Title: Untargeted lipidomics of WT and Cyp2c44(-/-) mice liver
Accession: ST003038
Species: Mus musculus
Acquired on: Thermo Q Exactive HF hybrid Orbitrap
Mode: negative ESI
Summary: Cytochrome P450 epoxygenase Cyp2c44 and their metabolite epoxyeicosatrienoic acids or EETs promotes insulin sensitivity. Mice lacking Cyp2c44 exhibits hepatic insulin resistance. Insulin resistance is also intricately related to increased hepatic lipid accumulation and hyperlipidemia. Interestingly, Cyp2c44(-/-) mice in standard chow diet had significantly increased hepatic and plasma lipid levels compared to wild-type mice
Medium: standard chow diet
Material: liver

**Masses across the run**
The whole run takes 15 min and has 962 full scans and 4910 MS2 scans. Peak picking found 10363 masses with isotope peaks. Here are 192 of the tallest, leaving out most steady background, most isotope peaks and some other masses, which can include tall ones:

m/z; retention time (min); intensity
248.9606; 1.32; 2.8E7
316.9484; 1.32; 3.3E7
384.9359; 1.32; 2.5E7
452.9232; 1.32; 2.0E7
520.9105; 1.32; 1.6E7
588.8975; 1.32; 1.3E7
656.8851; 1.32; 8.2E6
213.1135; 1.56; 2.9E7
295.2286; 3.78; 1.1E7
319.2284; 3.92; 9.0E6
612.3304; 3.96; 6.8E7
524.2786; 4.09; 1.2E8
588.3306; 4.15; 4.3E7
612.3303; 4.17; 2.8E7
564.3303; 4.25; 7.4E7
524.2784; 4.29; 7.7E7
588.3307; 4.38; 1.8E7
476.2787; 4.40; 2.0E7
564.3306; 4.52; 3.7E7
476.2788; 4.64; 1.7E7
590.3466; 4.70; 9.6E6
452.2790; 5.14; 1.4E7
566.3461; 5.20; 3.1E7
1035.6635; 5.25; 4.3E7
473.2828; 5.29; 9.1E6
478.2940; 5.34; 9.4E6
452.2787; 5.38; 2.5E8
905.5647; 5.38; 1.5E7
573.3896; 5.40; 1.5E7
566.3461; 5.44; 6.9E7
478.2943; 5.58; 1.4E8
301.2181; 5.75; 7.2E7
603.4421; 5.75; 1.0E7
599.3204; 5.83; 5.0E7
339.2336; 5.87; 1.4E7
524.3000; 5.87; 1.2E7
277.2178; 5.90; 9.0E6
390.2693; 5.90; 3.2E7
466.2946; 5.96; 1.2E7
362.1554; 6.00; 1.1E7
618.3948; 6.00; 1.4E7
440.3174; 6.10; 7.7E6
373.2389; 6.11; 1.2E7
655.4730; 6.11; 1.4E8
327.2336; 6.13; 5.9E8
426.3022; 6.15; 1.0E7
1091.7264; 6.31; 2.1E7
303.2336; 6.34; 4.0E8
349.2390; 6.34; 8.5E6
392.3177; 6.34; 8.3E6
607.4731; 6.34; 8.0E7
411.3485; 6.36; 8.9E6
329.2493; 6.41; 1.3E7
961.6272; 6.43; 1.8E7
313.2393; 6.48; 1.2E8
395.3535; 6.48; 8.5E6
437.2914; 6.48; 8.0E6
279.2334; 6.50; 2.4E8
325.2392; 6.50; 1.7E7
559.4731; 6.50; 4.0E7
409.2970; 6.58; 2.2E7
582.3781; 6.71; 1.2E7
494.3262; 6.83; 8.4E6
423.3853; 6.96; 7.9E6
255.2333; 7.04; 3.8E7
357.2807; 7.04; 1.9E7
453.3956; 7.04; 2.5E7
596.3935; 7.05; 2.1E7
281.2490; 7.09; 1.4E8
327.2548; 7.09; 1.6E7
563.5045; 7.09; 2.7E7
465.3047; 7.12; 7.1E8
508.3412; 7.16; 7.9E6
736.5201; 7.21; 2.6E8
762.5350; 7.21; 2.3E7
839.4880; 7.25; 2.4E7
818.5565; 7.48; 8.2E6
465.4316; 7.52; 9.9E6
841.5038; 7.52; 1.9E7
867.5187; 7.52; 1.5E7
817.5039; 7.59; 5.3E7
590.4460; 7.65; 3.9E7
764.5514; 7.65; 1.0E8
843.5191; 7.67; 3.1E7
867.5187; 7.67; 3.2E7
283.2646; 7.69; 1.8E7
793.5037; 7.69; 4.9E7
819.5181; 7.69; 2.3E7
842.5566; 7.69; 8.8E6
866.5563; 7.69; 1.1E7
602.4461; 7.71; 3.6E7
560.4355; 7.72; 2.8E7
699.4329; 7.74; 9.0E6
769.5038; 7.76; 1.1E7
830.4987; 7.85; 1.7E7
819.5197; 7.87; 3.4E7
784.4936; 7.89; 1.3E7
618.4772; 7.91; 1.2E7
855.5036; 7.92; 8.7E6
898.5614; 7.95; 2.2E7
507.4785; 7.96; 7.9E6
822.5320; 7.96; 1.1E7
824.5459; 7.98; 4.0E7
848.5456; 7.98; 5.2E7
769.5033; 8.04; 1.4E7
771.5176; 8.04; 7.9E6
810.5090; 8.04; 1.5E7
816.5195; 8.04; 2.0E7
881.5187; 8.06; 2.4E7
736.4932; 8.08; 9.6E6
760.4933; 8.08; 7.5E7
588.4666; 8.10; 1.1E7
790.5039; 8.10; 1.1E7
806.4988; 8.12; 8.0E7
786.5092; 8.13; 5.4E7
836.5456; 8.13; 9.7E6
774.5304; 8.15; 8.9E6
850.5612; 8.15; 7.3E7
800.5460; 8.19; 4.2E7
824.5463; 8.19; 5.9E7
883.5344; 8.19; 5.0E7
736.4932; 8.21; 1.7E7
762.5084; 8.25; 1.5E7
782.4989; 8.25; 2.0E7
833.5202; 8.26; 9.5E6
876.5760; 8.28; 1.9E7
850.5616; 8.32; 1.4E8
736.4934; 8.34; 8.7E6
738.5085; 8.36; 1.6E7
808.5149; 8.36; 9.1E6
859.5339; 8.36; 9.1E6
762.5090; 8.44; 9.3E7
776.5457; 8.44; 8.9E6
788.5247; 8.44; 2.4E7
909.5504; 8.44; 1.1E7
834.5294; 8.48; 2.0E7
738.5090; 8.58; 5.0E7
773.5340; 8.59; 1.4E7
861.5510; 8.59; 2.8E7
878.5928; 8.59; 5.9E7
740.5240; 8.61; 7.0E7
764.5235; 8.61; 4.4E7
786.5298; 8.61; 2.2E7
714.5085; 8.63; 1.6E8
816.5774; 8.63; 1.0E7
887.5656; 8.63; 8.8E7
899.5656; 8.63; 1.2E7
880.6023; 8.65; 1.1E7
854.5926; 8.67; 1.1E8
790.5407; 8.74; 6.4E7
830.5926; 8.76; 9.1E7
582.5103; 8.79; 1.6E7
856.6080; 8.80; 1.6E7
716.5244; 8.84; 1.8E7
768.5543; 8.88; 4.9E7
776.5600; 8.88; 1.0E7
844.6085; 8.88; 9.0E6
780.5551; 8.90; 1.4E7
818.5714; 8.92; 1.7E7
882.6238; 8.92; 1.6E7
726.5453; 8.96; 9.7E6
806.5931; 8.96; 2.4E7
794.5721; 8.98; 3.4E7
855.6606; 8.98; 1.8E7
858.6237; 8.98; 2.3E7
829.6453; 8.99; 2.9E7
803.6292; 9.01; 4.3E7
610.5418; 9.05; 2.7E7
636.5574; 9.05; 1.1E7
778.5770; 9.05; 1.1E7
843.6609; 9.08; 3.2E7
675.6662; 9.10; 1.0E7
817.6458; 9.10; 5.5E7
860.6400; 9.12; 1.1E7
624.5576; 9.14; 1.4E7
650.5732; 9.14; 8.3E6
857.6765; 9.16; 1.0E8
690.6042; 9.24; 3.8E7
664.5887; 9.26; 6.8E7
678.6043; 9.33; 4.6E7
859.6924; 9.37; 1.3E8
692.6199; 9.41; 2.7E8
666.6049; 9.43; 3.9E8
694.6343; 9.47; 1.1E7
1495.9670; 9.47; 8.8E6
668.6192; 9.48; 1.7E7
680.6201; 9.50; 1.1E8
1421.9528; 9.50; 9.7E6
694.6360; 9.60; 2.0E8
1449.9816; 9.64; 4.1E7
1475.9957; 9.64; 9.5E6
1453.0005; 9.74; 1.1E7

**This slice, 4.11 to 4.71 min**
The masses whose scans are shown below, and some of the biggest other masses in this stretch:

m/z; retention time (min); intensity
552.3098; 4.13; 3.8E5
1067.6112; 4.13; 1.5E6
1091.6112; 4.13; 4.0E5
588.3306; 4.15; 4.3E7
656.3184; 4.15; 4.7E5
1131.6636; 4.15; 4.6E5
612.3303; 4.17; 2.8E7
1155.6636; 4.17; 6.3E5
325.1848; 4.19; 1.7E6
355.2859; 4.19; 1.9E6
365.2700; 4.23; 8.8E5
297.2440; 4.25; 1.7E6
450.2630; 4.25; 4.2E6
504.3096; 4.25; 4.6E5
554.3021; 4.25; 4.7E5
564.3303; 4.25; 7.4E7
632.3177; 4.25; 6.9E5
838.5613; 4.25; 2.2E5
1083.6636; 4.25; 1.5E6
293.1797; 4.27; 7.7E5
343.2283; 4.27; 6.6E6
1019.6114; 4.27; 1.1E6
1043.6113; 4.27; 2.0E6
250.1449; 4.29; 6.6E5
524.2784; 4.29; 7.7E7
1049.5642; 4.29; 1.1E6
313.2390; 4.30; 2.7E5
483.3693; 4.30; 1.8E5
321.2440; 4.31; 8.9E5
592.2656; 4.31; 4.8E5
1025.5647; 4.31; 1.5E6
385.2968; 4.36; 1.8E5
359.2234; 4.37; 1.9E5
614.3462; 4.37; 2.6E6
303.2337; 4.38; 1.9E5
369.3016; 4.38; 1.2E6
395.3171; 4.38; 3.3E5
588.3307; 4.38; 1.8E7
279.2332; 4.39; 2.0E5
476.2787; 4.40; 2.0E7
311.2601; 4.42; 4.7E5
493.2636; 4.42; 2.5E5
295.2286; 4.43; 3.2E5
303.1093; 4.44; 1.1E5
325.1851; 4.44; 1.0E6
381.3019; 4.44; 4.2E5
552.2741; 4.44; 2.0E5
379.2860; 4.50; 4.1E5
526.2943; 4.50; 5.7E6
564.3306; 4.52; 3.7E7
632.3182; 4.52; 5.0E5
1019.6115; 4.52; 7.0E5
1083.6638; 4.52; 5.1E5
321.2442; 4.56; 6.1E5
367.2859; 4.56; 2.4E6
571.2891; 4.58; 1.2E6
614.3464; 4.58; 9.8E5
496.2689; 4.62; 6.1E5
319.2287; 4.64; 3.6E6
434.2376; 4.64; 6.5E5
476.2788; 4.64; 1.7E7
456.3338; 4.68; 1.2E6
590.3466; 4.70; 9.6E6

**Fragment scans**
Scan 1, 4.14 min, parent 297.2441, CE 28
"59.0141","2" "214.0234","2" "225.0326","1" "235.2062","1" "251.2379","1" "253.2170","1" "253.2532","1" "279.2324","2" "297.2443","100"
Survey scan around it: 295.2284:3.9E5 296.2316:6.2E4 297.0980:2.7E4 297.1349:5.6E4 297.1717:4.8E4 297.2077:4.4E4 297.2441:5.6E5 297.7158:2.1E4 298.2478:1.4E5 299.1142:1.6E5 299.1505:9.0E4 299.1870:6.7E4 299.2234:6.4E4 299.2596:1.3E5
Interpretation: Losses from the precursor: H2O to 279.2324, CO2 to 253.2532, CH2O2 to 251.2379. Fragment formulas: 279.2324 C18H31O2-, 253.2532 C17H33O-, 253.2170 C16H29O2-, 251.2379 C17H31O-, 235.2062 C16H27O-, 59.0141 C2H3O2-. Composition C18H33O3-; not identified further. Confidence 0.99.

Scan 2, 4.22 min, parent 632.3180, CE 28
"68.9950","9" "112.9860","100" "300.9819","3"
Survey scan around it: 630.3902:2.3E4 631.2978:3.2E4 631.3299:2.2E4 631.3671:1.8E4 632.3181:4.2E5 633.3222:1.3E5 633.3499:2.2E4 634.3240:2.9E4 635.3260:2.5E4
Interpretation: Best ion formula, uncertain: C28H52NNaO11P-. This ion alone may not settle the call. Confidence 0.50.

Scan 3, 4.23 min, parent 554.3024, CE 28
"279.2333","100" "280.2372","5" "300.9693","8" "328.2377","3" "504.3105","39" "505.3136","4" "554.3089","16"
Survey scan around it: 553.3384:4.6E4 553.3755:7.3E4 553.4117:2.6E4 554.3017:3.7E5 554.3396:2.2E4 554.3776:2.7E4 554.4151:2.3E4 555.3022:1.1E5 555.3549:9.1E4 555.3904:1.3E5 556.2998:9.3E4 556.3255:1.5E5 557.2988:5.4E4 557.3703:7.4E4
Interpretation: Tentatively the lipid LPC 18:2 (C26H50NO7P, [M+Cl]-). Confidence 0.70.

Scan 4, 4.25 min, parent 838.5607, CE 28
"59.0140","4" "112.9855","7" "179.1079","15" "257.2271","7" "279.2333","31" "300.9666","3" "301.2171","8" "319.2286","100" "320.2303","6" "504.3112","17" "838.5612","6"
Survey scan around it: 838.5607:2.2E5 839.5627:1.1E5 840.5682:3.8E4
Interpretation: Assigned product ions: 504.3112 C25H47NO7P-, 319.2286 C20H31O3-, 279.2333 C18H31O2-, 179.1079 C11H15O2-. Tentatively the lipid PC 38:5;O2 (C46H82NO10P, [M-H]-). Confidence 0.69.

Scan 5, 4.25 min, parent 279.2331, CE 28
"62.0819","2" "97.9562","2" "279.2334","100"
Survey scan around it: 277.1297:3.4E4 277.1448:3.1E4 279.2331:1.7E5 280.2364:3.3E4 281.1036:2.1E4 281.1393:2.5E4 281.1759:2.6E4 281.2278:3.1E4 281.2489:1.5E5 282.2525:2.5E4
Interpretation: Best ion formula, uncertain: C18H31O2-. This scan alone may not settle the call.

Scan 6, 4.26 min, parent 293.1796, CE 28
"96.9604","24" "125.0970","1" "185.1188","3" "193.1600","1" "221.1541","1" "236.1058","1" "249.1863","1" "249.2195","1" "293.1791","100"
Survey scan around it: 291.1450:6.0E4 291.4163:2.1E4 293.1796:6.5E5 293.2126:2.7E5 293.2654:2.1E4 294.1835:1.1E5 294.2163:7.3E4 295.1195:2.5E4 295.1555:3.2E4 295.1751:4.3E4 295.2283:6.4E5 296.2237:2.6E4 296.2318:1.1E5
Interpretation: Peaks explained: 185.1188 C10H17O3-, 96.9604 HO4S-. C14H29O4S-; most likely C14H30O4S as [M-H]-. No structure assigned. Confidence 0.95. Class: Organic sulfuric acids and derivatives.

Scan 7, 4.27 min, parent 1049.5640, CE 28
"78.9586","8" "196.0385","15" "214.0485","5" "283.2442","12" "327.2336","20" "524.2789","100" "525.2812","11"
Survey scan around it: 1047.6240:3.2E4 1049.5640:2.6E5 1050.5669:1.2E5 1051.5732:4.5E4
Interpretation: Assigned ions: 196.0385 C5H11NO5P-, 78.9586 O3P-. Best ion formula, uncertain: C54H87N2O14P2-. Some main peaks are unassigned, so the spectrum may be mixed.

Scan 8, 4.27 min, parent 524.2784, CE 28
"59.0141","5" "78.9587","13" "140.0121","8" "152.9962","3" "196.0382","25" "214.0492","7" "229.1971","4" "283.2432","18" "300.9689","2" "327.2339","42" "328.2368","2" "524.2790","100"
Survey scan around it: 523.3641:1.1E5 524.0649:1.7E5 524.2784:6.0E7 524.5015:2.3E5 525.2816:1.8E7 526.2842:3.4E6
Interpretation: Fragments are those of a lysophosphatidylethanolamine. Mass fits LPE 22:6, C27H44NO7P, as [M-H]-. The chain is known only by its carbons and double bonds.

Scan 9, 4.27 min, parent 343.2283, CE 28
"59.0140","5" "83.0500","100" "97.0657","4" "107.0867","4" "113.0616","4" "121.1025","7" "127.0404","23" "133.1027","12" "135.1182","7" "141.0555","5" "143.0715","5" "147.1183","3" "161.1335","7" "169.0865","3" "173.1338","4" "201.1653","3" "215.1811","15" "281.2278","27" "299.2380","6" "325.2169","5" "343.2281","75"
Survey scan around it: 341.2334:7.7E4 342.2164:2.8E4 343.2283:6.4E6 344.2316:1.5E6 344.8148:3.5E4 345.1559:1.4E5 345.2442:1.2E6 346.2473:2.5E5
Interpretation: Fragments: 281.2278 C21H29-, 127.0404 C6H7O3-, 83.0500 C5H7O-. Tentatively the lipid FA 22:6;O (C22H32O3, [M-H]-). Confidence 0.59.

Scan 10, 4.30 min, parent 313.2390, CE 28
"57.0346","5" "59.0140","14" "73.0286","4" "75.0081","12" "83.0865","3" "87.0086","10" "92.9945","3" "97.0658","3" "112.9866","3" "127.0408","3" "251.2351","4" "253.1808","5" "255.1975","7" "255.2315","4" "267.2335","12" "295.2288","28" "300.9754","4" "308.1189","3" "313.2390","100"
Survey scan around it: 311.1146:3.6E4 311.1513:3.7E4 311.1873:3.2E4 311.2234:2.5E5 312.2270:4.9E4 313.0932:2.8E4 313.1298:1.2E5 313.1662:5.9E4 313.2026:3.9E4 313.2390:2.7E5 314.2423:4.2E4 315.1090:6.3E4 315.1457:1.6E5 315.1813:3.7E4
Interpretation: Losses from the precursor: H2O to 295.2288, CH2O2 to 267.2335. Assigned product ions: 295.2288 C18H31O3-, 267.2335 C17H31O2-, 255.1975 C15H27O3-, 87.0086 C3H3O3-, 75.0081 C2H3O3-, 59.0140 C2H3O2-. Best ion formula, uncertain: C18H33O4-. Confidence 0.83.

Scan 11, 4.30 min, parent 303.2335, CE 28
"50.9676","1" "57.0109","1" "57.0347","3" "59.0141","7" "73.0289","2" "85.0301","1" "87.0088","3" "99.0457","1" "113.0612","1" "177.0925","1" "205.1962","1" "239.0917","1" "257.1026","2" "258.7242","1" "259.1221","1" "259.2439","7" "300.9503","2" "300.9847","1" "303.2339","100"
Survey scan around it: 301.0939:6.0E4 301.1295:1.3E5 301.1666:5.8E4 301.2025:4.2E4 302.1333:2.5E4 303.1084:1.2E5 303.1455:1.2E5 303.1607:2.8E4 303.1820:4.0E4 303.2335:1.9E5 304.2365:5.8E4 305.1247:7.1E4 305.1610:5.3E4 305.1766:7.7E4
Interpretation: Losses from the precursor: CO2 to 259.2439. Assigned product ions: 259.2439 C19H31-, 177.0925 C11H13O2-, 99.0457 C5H7O2-, 73.0289 C3H5O2-, 59.0141 C2H3O2-, 57.0347 C3H5O-. C20H31O2-; most likely C20H32O2 as [M-H]-. No structure assigned. Confidence 0.86. The spectrum may be mixed.

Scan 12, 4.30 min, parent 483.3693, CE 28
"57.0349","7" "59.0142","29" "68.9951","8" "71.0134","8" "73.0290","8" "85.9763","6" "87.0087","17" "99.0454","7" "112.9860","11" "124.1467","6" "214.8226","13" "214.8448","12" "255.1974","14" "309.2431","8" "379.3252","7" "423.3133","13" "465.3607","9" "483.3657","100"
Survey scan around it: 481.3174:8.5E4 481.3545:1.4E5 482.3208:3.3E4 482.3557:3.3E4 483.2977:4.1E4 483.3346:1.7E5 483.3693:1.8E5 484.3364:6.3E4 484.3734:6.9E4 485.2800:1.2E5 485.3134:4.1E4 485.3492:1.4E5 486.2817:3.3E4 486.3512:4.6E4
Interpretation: Tentative formulas, best first: C28H51O6- 0.94. Under C28H51O6-: fragment formulas: 423.3133 C25H43O5-, 255.1974 C15H27O3-, 87.0087 C3H3O3-, 59.0142 C2H3O2-. The spectrum may be mixed.

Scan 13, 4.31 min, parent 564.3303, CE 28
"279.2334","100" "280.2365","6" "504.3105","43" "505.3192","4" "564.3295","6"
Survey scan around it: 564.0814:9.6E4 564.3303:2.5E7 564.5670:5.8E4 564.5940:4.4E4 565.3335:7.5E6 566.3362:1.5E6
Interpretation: Comes out with scan 3, and the two masses fit one molecule, C26H50NO7P, as [M+Cl]- there and [M+HCOO]- here. Assigned product ions: 504.3105 C25H47NO7P-, 279.2334 C18H31O2-. [M+HCOO]- of LPC 18:2, C26H50NO7P (rule-based lipid annotation). The chain is known only by its carbons and double bonds.

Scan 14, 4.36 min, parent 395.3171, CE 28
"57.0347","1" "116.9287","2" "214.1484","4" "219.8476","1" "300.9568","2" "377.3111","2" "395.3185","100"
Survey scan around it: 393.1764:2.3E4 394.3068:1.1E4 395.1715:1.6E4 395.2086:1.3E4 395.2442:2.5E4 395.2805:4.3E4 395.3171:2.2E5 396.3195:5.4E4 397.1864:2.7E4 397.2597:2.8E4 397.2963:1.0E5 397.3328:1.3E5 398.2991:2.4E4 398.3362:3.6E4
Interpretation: Best ion formula, uncertain: C24H43O4-.

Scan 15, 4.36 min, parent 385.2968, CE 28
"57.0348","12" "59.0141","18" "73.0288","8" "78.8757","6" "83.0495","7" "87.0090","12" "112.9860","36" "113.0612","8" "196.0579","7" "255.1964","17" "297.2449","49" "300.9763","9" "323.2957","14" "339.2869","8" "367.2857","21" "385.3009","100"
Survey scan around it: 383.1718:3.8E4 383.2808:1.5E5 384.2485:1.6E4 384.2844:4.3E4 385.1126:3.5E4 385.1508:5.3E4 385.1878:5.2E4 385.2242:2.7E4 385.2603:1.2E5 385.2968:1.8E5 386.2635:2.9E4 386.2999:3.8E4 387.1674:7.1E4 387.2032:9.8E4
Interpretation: Losses from the precursor: H2O to 367.2857. Fragments with one fitting formula: 113.0612 C6H9O2-, 87.0090 C3H3O3-, 59.0141 C2H3O2-, 57.0348 C3H5O-. The spectrum may be mixed.

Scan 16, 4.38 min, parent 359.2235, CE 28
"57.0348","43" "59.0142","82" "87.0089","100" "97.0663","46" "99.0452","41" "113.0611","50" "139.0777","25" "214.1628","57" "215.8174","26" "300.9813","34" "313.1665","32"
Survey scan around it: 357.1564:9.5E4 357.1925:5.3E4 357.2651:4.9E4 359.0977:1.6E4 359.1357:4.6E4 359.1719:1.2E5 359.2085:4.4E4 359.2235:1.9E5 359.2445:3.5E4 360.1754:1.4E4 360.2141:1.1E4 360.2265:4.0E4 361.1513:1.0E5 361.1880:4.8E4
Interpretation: Fragments: 113.0611 C6H9O2-, 87.0089 C3H3O3-, 59.0142 C2H3O2-. Best ion formula, uncertain: C22H31O4-. Confidence 0.88. The spectrum may be mixed.

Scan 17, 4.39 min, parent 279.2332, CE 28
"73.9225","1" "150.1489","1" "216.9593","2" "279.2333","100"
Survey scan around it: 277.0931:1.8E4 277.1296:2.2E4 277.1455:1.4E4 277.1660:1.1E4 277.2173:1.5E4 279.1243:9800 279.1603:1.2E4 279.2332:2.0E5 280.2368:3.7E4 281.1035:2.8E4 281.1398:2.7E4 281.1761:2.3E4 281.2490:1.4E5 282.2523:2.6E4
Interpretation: Best ion formula, uncertain: C18H31O2-. Possibly formed in the source.

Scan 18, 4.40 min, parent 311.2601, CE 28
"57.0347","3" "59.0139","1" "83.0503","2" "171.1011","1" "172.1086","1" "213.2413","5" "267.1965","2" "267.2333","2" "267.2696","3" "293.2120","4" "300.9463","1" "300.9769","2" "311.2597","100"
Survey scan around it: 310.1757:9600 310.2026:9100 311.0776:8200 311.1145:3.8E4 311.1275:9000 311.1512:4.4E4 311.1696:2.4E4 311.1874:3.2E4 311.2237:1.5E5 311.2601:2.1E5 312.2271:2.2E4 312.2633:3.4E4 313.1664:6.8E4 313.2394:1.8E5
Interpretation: Losses from the precursor: CO2 to 267.2696. Assigned ions: 267.2696 C18H35O-, 267.2333 C17H31O2-, 57.0347 C3H5O-. Best ion formula, uncertain: C19H35O3-. The spectrum may be mixed.

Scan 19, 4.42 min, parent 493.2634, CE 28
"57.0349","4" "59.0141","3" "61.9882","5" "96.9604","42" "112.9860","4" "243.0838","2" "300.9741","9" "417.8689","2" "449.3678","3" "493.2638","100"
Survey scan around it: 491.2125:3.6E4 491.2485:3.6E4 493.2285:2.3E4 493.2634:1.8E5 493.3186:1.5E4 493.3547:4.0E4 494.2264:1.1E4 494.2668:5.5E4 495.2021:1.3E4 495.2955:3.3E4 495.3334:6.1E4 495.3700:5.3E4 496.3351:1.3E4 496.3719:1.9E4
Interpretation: Best ion formula, uncertain: C27H41O6S-. Confidence 0.82. Class: Steroids and steroid derivatives.

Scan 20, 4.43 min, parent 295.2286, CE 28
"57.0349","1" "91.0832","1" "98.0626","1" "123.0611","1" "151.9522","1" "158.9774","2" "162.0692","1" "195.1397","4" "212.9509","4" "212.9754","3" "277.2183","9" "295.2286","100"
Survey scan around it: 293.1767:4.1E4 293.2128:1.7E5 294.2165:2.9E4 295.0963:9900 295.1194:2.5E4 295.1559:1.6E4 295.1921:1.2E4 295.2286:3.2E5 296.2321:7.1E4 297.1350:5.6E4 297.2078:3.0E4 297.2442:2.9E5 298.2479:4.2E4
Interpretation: Losses from the precursor: H2O to 277.2183. Assigned ions: 277.2183 C18H29O2-, 195.1397 C12H19O2-, 57.0349 C3H5O-. Composition C18H31O3-; not identified further.

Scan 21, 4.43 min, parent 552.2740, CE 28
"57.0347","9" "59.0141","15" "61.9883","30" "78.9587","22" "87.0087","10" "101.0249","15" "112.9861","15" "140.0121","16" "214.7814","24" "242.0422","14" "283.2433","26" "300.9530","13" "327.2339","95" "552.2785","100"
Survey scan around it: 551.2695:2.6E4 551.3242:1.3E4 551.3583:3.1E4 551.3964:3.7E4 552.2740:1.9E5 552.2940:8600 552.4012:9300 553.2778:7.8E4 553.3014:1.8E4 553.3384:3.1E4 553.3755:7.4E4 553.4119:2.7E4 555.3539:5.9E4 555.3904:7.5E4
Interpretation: Fragments with one fitting formula: 101.0249 C4H5O3-, 87.0087 C3H3O3-, 59.0141 C2H3O2-, 57.0347 C3H5O-.

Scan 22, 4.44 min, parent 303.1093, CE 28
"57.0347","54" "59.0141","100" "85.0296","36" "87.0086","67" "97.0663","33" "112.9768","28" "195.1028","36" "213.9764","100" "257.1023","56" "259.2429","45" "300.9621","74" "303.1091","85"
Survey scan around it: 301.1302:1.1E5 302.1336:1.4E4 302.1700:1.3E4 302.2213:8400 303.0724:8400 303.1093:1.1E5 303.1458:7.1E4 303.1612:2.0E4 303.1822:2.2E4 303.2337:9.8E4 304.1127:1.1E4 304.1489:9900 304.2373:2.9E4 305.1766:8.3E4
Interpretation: Fragment formulas: 87.0086 C3H3O3-, 59.0141 C2H3O2-. Best ion formula, uncertain: C13H19O8-. Confidence 0.74. The spectrum may be mixed.

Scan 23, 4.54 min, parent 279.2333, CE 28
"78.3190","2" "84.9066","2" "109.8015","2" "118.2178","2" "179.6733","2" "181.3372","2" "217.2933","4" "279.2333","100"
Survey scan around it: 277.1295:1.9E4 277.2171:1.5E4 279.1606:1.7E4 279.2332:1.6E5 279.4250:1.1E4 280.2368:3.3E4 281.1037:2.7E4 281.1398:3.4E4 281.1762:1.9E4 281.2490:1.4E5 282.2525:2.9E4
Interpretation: Best ion formula, uncertain: C18H31O2-. This scan alone may not settle the call.

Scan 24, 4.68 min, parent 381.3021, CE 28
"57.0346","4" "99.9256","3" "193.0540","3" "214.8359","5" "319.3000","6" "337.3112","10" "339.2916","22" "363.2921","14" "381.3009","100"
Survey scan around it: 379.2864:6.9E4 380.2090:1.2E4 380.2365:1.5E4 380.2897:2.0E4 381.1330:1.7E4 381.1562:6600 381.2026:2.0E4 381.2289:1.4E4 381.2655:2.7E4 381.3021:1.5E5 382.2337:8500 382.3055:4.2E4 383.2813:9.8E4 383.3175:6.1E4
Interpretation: Assigned product ions: 363.2921 C23H39O3-, 339.2916 C21H39O3-. C23H41O4-; most likely C23H42O4 as [M-H]-. No structure assigned. Confidence 0.95.

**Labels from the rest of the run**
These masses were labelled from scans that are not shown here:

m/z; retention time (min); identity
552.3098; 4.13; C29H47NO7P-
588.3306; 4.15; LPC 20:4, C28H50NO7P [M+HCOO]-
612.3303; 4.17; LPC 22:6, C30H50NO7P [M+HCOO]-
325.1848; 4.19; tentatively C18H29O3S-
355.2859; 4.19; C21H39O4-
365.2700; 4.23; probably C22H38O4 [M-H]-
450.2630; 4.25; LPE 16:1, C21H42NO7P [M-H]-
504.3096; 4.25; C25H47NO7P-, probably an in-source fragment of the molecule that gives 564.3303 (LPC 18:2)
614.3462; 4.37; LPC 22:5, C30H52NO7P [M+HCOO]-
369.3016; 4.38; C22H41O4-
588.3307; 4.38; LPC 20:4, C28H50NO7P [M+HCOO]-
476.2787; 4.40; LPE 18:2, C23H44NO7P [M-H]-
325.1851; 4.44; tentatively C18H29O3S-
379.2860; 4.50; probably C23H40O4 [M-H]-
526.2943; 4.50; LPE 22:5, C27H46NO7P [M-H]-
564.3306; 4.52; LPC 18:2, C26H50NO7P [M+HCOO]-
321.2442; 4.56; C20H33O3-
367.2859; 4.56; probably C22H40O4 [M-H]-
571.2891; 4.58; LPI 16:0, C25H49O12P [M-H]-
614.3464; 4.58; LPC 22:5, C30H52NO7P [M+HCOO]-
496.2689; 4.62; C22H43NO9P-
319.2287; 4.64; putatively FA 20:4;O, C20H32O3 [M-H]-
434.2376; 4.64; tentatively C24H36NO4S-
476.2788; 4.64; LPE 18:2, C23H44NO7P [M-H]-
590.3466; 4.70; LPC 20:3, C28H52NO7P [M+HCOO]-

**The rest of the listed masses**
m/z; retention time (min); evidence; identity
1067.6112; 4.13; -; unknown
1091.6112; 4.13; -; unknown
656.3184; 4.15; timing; probably [M+HCOO+HCOONa]- of the molecule that gives 588.3306 (LPC 20:4)
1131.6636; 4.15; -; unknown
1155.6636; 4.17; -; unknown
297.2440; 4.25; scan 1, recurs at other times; C18H33O3- (perhaps background, or a peak's tail)
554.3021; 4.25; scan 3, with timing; probably [M+Cl]- of the molecule that gives 564.3303 (LPC 18:2)
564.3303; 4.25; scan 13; LPC 18:2, C26H50NO7P [M+HCOO]-
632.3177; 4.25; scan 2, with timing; probably [M+HCOO+HCOONa]- of the molecule that gives 564.3303 (LPC 18:2)
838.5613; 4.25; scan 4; tentatively PC 38:5;O2, C46H82NO10P [M-H]-
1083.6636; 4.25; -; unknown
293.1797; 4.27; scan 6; probably C14H30O4S [M-H]-
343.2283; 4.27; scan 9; tentatively FA 22:6;O, C22H32O3 [M-H]-
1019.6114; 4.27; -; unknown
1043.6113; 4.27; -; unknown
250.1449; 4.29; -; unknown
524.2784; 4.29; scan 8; LPE 22:6, C27H44NO7P [M-H]-
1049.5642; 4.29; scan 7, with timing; probably [2M-H]- of the molecule that gives 524.2784 (LPE 22:6)
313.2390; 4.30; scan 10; tentatively C18H33O4-
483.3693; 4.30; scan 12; unknown
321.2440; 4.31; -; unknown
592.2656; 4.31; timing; probably [M-H+HCOONa]- of the molecule that gives 524.2784 (LPE 22:6)
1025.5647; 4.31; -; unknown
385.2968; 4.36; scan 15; unknown
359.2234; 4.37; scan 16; tentatively C22H31O4- (the spectrum may be mixed)
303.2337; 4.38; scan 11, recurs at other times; probably C20H32O2 [M-H]- (the spectrum may be mixed) (perhaps background, or a peak's tail)
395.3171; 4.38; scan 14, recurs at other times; tentatively C24H43O4- (perhaps background, or a peak's tail)
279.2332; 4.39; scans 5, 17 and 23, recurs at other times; tentatively C18H31O2- (perhaps background, or a peak's tail)
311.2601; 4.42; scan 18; tentatively C19H35O3- (the spectrum may be mixed)
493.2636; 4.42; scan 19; tentatively C27H41O6S-
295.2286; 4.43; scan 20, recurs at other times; probably C18H31O3- (perhaps background, or a peak's tail)
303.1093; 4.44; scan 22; tentatively C13H19O8- (the spectrum may be mixed)
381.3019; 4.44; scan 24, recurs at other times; probably C23H42O4 [M-H]- (perhaps background, or a peak's tail)
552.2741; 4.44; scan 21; unknown
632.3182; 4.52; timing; probably [M+HCOO+HCOONa]- of the molecule that gives 564.3306 (LPC 18:2)
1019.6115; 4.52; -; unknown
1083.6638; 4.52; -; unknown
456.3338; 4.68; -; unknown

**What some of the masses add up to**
- At 4.15 min, 2 masses probably come from one molecule, LPC 20:4 (C28H50NO7P): 588.3306 [M+HCOO]- and 656.3184 [M+HCOO+HCOONa]-.
- At 4.25 min, 4 masses probably come from one molecule, LPC 18:2 (C26H50NO7P): 564.3303 [M+HCOO]-, 554.3021 [M+Cl]-, 632.3177 [M+HCOO+HCOONa]- and 504.3096 fragment.
- At 4.29 min, 3 masses probably come from one molecule, LPE 22:6 (C27H44NO7P): 524.2784 [M-H]-, 592.2656 [M-H+HCOONa]- and 1049.5642 [2M-H]-.
- At 4.52 min, 2 masses probably come from one molecule, LPC 18:2 (C26H50NO7P): 564.3306 [M+HCOO]- and 632.3182 [M+HCOO+HCOONa]-.